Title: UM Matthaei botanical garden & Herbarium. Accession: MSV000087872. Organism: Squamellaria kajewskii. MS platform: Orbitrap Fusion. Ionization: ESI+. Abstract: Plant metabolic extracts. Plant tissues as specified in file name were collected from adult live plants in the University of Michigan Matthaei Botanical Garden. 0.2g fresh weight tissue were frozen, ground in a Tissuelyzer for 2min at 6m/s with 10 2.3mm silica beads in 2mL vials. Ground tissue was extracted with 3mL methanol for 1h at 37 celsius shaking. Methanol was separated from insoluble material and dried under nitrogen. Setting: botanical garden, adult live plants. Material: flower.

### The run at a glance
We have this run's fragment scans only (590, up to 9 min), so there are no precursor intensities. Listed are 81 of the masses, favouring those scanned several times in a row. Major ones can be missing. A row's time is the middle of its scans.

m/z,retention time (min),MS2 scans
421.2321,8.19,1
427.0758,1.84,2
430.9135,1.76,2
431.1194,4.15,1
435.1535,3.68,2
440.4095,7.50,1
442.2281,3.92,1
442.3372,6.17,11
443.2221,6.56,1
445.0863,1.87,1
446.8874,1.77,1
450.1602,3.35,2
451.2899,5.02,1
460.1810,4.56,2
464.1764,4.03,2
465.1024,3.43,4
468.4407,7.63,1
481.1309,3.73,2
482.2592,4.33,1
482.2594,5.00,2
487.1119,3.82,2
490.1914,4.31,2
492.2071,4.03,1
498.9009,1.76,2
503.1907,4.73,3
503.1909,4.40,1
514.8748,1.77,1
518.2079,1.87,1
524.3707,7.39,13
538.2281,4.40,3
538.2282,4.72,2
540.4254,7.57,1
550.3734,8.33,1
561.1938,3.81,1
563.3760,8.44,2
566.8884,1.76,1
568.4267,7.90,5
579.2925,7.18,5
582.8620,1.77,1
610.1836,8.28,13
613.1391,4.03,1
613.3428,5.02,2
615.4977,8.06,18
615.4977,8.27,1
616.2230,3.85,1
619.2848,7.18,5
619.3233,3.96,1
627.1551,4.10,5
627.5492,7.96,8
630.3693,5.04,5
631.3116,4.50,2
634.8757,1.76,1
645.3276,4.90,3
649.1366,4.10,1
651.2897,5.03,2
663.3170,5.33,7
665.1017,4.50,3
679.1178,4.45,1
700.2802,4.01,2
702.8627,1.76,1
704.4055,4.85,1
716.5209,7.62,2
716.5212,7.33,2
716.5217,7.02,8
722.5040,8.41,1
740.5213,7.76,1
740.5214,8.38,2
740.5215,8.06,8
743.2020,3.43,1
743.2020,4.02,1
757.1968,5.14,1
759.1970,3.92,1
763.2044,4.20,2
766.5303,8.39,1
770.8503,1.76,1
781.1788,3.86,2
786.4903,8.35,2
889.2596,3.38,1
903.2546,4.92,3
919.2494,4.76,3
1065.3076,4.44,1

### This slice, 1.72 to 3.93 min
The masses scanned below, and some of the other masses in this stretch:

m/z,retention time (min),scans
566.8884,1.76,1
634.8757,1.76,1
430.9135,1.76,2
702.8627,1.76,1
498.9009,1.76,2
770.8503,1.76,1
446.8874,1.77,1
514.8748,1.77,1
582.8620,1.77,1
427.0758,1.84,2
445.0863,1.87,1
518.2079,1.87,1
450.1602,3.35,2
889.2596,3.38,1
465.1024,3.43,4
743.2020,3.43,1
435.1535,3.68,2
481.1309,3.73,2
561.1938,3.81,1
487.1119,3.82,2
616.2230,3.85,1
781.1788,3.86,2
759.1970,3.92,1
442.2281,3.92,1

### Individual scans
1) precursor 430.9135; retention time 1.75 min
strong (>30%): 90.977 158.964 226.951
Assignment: Reads as salt cluster ion.

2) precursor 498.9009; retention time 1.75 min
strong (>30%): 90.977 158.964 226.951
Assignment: Reads as salt cluster ion.

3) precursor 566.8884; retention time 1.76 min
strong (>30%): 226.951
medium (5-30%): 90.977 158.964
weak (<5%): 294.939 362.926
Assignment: Reads as salt cluster ion.

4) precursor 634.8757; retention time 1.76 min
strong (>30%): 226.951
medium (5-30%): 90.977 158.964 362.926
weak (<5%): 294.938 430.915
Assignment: Reads as salt cluster ion.

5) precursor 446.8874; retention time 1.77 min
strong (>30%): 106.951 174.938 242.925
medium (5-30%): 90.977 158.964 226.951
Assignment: Reads as inorganic or metal-containing ion.

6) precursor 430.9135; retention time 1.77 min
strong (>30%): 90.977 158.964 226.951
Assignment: Reads as salt cluster ion.

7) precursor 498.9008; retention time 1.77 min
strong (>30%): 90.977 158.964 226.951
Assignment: Reads as salt cluster ion.

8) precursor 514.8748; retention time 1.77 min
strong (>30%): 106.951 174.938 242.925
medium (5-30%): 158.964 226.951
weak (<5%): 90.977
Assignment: Reads as inorganic or metal-containing ion.

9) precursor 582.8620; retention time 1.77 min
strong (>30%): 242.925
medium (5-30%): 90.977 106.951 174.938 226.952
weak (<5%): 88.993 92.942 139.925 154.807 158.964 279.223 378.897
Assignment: Reads as inorganic or metal-containing ion.

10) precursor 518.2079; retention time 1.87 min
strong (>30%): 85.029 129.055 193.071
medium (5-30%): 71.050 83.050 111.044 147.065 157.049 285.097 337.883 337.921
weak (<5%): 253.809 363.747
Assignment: C19H36NO15+; most likely C19H32O15 as [M+NH4]+. No structure assigned. Class: Organooxygen compounds.
Assigned peaks: 71.050 = C4H7O+ | 83.050 = C5H7O+ | 85.029 = C4H5O2+ | 111.044 = C6H7O2+ | 129.055 = C6H9O3+ | 147.065 = C6H11O4+ | 157.049 = C7H9O4+ | 193.071 = C7H13O6+

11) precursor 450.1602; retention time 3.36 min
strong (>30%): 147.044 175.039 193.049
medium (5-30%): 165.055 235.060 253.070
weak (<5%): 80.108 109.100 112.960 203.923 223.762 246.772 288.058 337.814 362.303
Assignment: Level 2: Asperulosidic acid | C18H24O12 | [M+NH4]+ | CC(=O)OCC1=CC(O)C2C(C(=O)O)=COC(OC3OC(CO)C(O)C(O)C3O)C12 No standard was run, so an isomer is possible. Compound class: Prenol lipids.
Assigned peaks: 147.044 = C9H7O2+ | 165.055 = C9H9O3+ | 175.039 = C10H7O3+ | 193.049 = C10H9O4+ | 235.060 = C12H11O5+ | 253.070 = C12H13O6+ (C6H15NO6 lost)

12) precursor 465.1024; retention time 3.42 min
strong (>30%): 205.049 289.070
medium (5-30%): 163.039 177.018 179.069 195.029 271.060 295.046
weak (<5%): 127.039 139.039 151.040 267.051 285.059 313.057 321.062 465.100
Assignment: The ion is C21H21O12+. Class: Flavonoids.
Assigned peaks: 127.039 = C6H7O3+ | 163.039 = C9H7O3+ | 177.018 = C9H5O4+ | 195.029 = C9H7O5+ | 205.049 = C11H9O4+ | 271.060 = C15H11O5+ (C6H10O7 lost) | 289.070 = C15H13O6+ (C6H8O6 lost) | 295.046 = C13H11O8+ (C8H10O4 lost) | 465.100 = C21H21O12+ precursor

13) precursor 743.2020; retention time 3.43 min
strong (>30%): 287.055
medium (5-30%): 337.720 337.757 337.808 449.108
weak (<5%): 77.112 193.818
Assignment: Tentative composition C32H39O20+. Class: Flavonoids.
Assigned peaks: 287.055 = C15H11O6+ | 449.108 = C21H21O11+

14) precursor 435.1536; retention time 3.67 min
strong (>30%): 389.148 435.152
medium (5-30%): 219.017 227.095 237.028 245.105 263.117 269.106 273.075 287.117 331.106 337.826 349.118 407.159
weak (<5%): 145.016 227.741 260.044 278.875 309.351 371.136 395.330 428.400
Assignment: Reads as metal adduct ion.

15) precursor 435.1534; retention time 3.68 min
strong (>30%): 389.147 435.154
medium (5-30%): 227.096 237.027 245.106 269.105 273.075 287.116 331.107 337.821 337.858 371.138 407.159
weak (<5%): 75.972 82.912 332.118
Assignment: Reads as metal adduct ion.

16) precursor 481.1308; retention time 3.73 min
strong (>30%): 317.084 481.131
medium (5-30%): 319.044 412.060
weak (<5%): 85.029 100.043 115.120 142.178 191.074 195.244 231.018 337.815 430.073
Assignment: C20H26NaO12+; most likely C20H26O12 as [M+Na]+. No structure assigned. This scan alone may not settle the call.
Ranked candidates for C20H26O12 [M+Na]+: 14% COc1cc(C=CCO)cc(OC)c1OC1OC(COC(=O)CC(=O)O)C(O)C(O)C1O (in silico) | 86% something else
Assigned peaks: 317.084 = C11H18NaO9+ (C9H8O3 lost) | 319.044 = C13H12NaO8+ (C7H14O4 lost) | 481.131 = C20H26NaO12+ precursor

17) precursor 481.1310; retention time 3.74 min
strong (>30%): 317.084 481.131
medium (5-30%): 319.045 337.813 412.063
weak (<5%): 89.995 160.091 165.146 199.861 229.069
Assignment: C20H26NaO12+; most likely C20H26O12 as [M+Na]+. No structure assigned. This scan alone may not settle the call.
Ranked candidates for C20H26O12 [M+Na]+: 14% COc1cc(C=CCO)cc(OC)c1OC1OC(COC(=O)CC(=O)O)C(O)C(O)C1O (in silico) | 86% something else
Assigned peaks: 229.069 = C8H14NaO6+ | 317.084 = C11H18NaO9+ (C9H8O3 lost) | 319.045 = C13H12NaO8+ (C7H14O4 lost) | 481.131 = C20H26NaO12+ precursor

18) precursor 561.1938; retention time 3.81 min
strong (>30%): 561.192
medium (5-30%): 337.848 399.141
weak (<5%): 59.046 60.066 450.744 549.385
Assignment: Tentative composition C26H34NaO12+.

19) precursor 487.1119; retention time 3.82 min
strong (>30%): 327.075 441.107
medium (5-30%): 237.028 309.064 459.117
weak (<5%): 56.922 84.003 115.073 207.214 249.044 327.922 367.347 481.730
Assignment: Losses from the precursor: CO to 459.117, CH2O2 to 441.107. Ranked ion formulas (unconfirmed): C24H20N2NaO8+, score 0.40; C20H24ClN2O10+, score 0.20; C18H23N4O10S+, score 0.14. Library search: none.

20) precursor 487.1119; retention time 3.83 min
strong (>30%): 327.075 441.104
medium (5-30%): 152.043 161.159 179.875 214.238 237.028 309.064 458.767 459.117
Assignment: Losses from the precursor: CO to 459.117. Ranked ion formulas (unconfirmed): C24H20N2NaO8+, score 0.13. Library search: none.

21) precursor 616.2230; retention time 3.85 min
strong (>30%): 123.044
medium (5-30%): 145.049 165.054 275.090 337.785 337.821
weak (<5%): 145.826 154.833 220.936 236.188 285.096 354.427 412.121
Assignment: C27H38NO15+; most likely C27H34O15 as [M+NH4]+. No structure assigned. Class: Flavonoids.
Ranked candidates for C27H34O15 [M+NH4]+: 9% OCC1OC(Oc2ccc3c(c2)OC(c2ccc(O)c(OC4OC(CO)C(O)C(O)C4O)c2)C(O)C3)C(O)C(O)C1O (in silico) | 3% OCC1OC(Oc2ccc3c(c2)OC(c2ccc(OC4OC(CO)C(O)C(O)C4O)c(O)c2)C(O)C3)C(O)C(O)C1O (in silico) | 88% something else
Assigned peaks: 123.044 = C7H7O2+ | 145.049 = C6H9O4+ | 165.054 = C9H9O3+ | 285.096 = C13H17O7+

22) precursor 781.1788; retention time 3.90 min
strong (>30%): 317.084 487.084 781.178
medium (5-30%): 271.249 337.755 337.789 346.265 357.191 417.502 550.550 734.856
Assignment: C32H38NaO21+; most likely C32H38O21 as [M+Na]+. No structure assigned.
Ranked candidates for C32H38O21 [M+Na]+: 17% O=c1c(OC2OC(CO)C(O)C(O)C2OC2OCC(O)C(O)C2O)c(-c2ccc(O)c(OC3OC(CO)C(O)C(O)C3O)c2)oc2cc(O)cc(O)c12 | 4% O=c1c(OC2OCC(O)C(O)C2OC2OC(CO)C(O)C(O)C2O)c(-c2ccc(O)c(O)c2)oc2cc(OC3OC(CO)C(O)C(O)C3O)cc(O)c12 | 79% something else
Assigned peaks: 317.084 = C11H18NaO9+ | 487.084 = C21H20NaO12+ | 781.178 = C32H38NaO21+ precursor

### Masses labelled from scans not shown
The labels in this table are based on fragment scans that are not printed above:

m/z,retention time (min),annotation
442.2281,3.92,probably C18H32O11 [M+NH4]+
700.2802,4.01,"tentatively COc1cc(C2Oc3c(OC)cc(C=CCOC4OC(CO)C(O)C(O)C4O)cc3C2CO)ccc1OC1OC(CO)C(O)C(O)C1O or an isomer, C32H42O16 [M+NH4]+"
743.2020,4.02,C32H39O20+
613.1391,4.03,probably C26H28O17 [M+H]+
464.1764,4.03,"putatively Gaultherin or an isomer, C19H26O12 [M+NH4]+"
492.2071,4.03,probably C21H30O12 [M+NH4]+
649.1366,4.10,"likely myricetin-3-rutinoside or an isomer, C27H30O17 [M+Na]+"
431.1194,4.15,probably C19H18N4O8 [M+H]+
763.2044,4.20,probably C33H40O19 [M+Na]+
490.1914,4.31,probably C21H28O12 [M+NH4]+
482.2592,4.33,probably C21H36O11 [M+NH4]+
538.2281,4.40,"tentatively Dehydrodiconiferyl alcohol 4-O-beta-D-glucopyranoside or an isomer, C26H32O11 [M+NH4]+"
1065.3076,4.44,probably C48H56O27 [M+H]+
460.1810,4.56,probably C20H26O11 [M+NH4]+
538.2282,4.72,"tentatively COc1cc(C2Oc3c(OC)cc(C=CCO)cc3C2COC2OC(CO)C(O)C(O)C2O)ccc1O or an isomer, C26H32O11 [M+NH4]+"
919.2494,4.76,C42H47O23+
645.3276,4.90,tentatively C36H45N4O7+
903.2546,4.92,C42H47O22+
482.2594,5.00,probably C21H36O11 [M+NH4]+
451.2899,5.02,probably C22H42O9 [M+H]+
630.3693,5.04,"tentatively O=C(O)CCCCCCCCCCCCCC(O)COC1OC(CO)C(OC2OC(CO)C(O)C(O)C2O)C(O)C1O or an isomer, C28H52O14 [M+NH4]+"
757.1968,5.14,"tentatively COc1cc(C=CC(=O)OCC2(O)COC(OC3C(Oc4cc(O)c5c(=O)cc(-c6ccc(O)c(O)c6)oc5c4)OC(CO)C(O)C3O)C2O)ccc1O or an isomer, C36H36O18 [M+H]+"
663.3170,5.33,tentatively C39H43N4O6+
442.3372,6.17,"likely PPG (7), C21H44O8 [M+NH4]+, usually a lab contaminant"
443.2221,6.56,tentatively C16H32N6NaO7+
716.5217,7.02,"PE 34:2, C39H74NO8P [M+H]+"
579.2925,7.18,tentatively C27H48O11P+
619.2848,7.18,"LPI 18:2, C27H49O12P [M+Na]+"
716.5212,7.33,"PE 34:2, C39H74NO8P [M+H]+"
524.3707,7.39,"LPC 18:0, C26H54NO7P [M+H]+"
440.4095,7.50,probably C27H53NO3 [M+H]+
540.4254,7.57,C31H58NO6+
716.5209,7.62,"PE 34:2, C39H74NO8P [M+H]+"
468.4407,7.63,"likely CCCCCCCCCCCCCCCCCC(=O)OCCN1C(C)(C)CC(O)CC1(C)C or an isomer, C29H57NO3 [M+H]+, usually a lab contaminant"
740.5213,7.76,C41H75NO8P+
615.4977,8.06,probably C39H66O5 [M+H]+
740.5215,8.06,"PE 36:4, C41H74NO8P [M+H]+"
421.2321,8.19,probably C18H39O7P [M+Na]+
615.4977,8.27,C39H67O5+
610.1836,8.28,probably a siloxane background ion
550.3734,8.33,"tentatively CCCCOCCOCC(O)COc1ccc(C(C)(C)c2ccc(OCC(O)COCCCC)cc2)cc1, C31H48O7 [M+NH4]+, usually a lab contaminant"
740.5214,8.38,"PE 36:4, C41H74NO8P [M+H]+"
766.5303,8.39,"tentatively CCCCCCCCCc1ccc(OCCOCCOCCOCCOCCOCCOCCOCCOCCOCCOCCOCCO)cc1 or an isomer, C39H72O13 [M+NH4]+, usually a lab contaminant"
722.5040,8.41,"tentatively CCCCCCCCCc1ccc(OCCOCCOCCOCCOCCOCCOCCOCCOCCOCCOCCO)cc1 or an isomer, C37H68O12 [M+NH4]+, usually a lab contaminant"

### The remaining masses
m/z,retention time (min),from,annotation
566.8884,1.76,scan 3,probably a salt cluster ion
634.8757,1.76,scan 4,probably a salt cluster ion
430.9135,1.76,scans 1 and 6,probably a salt cluster ion
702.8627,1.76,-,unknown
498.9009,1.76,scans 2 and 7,probably a salt cluster ion
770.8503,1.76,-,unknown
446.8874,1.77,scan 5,probably an inorganic or metal-containing ion
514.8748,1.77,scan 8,probably an inorganic or metal-containing ion
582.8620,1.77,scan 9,probably an inorganic or metal-containing ion
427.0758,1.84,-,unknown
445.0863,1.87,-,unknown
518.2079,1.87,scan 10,probably C19H32O15 [M+NH4]+
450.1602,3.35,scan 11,"putatively Asperulosidic acid or an isomer, C18H24O12 [M+NH4]+"
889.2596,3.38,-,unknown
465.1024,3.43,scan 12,C21H21O12+
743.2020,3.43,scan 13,tentatively C32H39O20+
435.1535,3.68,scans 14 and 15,probably a metal adduct ion
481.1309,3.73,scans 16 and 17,probably C20H26O12 [M+Na]+
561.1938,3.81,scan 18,tentatively C26H34NaO12+
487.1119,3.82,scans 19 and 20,unknown
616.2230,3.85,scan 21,probably C27H34O15 [M+NH4]+
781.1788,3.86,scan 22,probably C32H38O21 [M+Na]+
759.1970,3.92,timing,probably [M+H]+ of the molecule that gives 781.1788 (C32H38O21)
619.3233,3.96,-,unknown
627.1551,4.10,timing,probably [M+H]+ of the molecule that gives 649.1366 (likely myricetin-3-rutinoside or an isomer)
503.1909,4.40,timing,probably [M+H-H2O]+ of the molecule that gives 538.2281 (C26H32O11)
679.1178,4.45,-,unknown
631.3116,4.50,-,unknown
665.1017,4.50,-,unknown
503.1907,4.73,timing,probably [M+H-H2O]+ of the molecule that gives 538.2282 (C26H32O11)
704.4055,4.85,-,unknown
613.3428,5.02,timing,probably [M+H]+ of the molecule that gives 630.3693 (C28H52O14)
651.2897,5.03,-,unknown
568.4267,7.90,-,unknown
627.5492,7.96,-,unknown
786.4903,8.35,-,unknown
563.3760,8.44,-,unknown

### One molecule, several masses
- At 3.86 min, 2 masses probably come from one molecule, C32H38O21: 781.1788 [M+Na]+ and 759.1970 [M+H]+.
- At 4.10 min, 2 masses probably come from one molecule, likely myricetin-3-rutinoside or an isomer (C27H30O17): 649.1366 [M+Na]+ and 627.1551 [M+H]+.
- At 4.40 min, 2 masses probably come from one molecule, tentatively Dehydrodiconiferyl alcohol 4-O-beta-D-glucopyranoside or an isomer (C26H32O11): 538.2281 [M+NH4]+ and 503.1909 [M+H-H2O]+.
- At 4.72 min, 2 masses probably come from one molecule, tentatively COc1cc(C2Oc3c(OC)cc(C=CCO)cc3C2COC2OC(CO)C(O)C(O)C2O)ccc1O or an isomer (C26H32O11): 538.2282 [M+NH4]+ and 503.1907 [M+H-H2O]+.
- At 5.04 min, 2 masses probably come from one molecule, tentatively O=C(O)CCCCCCCCCCCCCC(O)COC1OC(CO)C(OC2OC(CO)C(O)C(O)C2O)C(O)C1O or an isomer (C28H52O14): 630.3693 [M+NH4]+ and 613.3428 [M+H]+.